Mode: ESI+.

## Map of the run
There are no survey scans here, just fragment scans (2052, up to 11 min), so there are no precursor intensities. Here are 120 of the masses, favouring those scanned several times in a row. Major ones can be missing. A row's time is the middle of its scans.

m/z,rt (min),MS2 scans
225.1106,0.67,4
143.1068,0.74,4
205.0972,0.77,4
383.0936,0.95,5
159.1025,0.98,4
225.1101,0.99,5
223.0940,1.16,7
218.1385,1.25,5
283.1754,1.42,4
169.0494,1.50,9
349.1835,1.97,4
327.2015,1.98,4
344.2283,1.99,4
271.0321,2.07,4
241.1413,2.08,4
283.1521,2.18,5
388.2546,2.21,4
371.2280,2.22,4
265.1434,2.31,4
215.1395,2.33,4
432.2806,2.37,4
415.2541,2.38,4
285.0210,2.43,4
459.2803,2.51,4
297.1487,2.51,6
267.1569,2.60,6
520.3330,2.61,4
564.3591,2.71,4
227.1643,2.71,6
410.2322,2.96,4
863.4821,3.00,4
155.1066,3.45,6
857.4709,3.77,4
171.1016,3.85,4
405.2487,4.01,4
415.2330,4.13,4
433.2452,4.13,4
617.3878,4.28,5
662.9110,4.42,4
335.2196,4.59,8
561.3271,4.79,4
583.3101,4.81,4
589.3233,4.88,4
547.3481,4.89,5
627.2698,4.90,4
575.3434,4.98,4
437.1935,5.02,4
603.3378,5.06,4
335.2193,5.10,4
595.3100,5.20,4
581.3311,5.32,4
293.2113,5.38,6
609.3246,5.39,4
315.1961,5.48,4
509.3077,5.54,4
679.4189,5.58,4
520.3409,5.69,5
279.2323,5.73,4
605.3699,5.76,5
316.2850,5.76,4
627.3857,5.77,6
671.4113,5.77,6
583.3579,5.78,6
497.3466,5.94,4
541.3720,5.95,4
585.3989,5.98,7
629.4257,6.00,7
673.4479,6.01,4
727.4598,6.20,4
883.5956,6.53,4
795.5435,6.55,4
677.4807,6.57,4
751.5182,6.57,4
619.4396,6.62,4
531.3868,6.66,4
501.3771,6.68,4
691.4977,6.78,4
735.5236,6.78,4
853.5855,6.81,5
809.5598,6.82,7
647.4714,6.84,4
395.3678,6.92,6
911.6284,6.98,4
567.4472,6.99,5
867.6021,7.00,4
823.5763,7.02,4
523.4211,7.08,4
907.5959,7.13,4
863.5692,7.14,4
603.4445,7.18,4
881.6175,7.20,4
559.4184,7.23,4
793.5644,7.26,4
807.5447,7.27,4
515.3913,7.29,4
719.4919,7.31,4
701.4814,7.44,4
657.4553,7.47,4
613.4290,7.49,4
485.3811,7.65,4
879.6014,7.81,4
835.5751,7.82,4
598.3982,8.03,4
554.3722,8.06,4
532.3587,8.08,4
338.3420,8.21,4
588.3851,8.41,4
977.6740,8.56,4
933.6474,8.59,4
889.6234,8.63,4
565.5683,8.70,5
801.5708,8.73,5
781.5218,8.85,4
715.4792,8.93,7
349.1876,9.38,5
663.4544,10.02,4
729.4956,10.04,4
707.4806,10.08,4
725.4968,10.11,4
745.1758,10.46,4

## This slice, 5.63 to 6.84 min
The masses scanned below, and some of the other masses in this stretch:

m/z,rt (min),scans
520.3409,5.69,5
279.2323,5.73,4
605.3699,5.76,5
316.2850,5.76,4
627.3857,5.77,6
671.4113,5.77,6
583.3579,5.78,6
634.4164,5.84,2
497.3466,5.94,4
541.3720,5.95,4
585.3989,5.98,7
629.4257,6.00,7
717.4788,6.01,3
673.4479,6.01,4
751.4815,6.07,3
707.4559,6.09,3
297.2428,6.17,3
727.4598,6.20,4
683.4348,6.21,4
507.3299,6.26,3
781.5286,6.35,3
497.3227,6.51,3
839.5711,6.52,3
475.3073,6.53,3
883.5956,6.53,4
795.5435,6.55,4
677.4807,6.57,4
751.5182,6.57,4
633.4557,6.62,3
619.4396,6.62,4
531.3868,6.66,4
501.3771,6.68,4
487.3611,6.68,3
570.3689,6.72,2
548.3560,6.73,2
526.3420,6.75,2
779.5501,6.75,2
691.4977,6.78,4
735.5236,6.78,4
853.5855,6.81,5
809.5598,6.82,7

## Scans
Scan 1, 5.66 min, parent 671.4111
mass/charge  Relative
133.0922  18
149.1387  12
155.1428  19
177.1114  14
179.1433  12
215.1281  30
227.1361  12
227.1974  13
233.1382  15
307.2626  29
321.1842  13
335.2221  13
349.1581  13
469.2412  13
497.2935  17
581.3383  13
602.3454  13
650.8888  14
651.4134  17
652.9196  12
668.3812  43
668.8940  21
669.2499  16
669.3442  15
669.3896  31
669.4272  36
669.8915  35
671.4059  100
Small ions: 155.1428 C10H19O+, 149.1387 C5H17N4O+.

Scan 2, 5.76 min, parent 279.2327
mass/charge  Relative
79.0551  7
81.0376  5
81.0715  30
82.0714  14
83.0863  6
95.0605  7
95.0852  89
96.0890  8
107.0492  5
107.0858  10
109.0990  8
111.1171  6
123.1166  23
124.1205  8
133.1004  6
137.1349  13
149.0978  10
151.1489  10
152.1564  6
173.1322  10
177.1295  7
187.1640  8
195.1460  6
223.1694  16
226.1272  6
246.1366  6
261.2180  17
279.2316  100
Composition C18H31O2+; not identified further. Estimated probability 0.95.

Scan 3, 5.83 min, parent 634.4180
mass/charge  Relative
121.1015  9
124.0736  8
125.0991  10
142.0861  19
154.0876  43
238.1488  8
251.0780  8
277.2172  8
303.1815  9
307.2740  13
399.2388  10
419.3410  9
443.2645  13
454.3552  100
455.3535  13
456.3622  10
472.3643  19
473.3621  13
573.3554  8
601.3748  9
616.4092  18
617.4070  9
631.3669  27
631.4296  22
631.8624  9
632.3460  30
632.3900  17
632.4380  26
Formula only (level 4): C31H52FN9O4, [M+H]+.

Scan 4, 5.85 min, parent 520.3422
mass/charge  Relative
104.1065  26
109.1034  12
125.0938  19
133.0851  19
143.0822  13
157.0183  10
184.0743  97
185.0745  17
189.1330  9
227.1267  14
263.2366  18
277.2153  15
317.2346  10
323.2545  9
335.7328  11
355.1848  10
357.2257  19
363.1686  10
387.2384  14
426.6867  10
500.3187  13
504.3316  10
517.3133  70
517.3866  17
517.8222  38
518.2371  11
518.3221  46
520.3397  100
Assigned ions: 277.2153 C18H29O2+, 263.2366 C18H31O+, 227.1267 C12H19O4+, 104.1065 C5H14NO+. lysophosphatidylcholine; LPC 18:2; C26H50NO7P; [M+H]+.

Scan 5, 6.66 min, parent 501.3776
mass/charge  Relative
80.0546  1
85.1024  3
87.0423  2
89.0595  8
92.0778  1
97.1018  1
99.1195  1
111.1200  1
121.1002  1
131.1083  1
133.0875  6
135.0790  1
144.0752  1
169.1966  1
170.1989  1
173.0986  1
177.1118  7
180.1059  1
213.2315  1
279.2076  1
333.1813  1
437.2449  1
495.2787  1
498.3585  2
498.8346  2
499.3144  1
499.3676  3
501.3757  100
Best ion formula, uncertain: C26H54NaO7+. A better scan would help confirm this.

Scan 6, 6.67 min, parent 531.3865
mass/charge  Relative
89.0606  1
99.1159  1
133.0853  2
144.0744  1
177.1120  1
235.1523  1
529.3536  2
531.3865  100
Best ion formula, uncertain: C27H56NaO8+. A better scan would help confirm this.

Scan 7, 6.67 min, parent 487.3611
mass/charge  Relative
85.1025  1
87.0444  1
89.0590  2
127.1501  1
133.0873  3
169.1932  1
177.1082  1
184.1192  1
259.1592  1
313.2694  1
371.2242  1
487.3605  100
Best ion formula, uncertain: C25H52NaO7+. A better scan would help confirm this.

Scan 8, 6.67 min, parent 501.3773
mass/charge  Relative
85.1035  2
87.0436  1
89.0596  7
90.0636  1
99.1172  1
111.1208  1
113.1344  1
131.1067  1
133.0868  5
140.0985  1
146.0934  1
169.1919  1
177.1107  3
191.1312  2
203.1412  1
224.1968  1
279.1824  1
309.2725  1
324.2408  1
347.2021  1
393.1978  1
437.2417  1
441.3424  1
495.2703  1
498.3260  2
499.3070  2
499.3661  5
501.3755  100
Best ion formula, uncertain: C26H54NaO7+. A better scan would help confirm this.

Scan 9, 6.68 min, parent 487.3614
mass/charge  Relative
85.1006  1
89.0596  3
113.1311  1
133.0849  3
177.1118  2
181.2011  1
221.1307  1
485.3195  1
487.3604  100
Best ion formula, uncertain: C25H52NaO7+. Estimated probability 0.66.
Candidates for C25H52O7 [M+Na]+, with the chance of each:
- CCCCCCCCCCCCCOCCOCCOCCOCCOCCOCCO 0.45
- CCCCCCCCCCCCCCCCOCC(O)COCC(O)COCC(O)CO 0.06
- other 0.49

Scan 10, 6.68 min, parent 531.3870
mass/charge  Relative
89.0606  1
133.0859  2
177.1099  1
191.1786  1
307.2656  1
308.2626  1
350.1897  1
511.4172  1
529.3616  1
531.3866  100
Best ion formula, uncertain: C27H56NaO8+. A better scan would help confirm this.

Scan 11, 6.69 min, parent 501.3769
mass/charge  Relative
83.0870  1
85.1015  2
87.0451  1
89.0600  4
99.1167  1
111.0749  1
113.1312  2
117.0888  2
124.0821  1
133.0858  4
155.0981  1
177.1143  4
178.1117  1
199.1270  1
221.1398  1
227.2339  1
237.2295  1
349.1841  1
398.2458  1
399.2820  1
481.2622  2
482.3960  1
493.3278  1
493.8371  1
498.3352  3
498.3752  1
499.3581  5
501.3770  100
Best ion formula, uncertain: C26H54NaO7+. A better scan would help confirm this.

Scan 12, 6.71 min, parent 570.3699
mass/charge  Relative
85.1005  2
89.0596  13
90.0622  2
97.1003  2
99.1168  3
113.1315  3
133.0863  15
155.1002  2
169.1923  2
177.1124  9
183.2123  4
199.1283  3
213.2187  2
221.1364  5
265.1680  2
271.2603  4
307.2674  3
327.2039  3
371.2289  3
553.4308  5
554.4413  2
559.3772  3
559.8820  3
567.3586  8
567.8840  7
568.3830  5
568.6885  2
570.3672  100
Small ions: 133.0863 C6H13O3+, 99.1168 C7H15+, 97.1003 C7H13+, 89.0596 C4H9O2+, 85.1005 C6H13+. Possible markers: 133.0863 (polyethylene glycol unit), 89.0596 (polyethylene glycol unit).

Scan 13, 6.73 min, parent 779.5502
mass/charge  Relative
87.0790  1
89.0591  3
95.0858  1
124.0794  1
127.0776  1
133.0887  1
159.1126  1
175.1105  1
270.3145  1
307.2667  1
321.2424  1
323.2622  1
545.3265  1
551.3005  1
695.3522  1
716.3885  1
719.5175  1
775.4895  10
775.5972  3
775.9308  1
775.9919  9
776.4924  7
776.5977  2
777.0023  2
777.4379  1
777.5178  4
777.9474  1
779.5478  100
Small ions: 159.1126 C7H15N2O2+, 95.0858 C7H11+, 89.0591 C4H9O2+. Possible markers: 89.0591 (polyethylene glycol unit).

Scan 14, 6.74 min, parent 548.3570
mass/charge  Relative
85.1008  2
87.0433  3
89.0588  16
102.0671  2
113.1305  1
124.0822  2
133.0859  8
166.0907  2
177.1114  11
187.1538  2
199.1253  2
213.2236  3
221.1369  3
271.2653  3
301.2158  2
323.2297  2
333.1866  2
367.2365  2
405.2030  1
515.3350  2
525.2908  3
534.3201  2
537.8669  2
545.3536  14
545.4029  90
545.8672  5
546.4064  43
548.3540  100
Small ions: 133.0859 C6H13O3+, 89.0588 C4H9O2+. Possible markers: 89.0588 (polyethylene glycol unit).

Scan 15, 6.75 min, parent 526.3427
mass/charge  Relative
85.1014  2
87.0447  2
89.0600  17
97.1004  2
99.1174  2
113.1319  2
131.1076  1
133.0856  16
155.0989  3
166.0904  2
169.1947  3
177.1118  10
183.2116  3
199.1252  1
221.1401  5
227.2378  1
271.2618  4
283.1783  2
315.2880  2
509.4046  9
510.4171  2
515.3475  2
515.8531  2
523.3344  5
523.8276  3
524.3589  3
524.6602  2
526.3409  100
Small ions: 169.1947 C12H25+, 133.0856 C6H13O3+, 113.1319 C8H17+, 89.0600 C4H9O2+, 85.1014 C6H13+. Possible markers: 133.0856 (polyethylene glycol unit), 89.0600 (polyethylene glycol unit).

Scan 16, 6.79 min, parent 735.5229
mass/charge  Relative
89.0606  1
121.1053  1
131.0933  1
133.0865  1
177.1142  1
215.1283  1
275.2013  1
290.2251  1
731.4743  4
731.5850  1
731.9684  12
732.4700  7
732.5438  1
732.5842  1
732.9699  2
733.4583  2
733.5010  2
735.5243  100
Best ion formula, uncertain: C37H76NaO12+. This ion alone may not settle the call.

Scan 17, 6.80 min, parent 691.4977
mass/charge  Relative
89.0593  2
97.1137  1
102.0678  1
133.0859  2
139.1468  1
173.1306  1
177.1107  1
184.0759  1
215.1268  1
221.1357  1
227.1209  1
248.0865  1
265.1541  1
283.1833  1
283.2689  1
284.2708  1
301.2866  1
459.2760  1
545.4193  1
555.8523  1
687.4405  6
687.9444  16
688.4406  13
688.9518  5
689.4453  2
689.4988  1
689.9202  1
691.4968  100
Small ions: 133.0859 C6H13O3+, 89.0593 C4H9O2+.

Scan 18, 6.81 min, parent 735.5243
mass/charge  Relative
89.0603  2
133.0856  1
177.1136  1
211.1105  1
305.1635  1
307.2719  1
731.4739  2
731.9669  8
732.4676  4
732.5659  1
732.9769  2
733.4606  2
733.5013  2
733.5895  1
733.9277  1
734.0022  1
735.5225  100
Best ion formula, uncertain: C37H76NaO12+. This ion alone may not settle the call.

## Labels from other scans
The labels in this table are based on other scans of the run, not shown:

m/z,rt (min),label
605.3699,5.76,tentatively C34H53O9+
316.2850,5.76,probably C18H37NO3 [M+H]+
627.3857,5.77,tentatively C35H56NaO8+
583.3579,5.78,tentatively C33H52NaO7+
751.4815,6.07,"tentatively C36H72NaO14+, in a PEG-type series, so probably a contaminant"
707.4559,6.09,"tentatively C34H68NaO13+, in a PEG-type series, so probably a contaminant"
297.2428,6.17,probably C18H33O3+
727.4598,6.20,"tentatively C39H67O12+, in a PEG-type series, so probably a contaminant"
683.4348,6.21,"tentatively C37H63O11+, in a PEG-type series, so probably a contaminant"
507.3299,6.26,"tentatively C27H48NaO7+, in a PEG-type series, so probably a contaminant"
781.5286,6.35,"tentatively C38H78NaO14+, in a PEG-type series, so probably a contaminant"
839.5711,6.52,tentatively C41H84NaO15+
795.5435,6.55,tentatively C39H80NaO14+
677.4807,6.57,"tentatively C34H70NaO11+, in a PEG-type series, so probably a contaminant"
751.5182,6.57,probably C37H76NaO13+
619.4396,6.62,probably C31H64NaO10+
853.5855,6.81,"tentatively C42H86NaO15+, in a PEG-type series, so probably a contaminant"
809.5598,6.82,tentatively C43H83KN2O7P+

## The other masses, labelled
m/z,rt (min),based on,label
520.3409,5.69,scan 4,"LPC 18:2, C26H50NO7P [M+H]+"
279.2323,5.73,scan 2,C18H31O2+
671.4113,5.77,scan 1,no label
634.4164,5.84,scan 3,probably C31H52FN9O4 [M+H]+
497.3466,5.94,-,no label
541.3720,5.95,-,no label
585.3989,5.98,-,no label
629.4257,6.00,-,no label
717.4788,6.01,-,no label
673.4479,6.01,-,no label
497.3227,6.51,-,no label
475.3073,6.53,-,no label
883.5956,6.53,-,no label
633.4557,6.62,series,"probably a PEG-type polymer or detergent, in a series 44.026 Da apart in neutral mass"
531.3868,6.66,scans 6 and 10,tentatively C27H56NaO8+
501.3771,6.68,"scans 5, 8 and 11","tentatively C26H54NaO7+, in a PEG-type series, so probably a contaminant"
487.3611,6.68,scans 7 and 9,tentatively C25H52NaO7+
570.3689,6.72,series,"probably a PEG-type polymer or detergent, in a series 44.026 Da apart in neutral mass"
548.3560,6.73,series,"probably a PEG-type polymer or detergent, in a series 44.026 Da apart in neutral mass"
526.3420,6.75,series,"probably a PEG-type polymer or detergent, in a series 44.026 Da apart in neutral mass"
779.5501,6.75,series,"probably a PEG-type polymer or detergent, in a series 44.026 Da apart in neutral mass"
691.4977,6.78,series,"probably a PEG-type polymer or detergent, in a series 44.026 Da apart in neutral mass"
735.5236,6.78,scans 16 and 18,"tentatively C37H76NaO12+, in a PEG-type series, so probably a contaminant"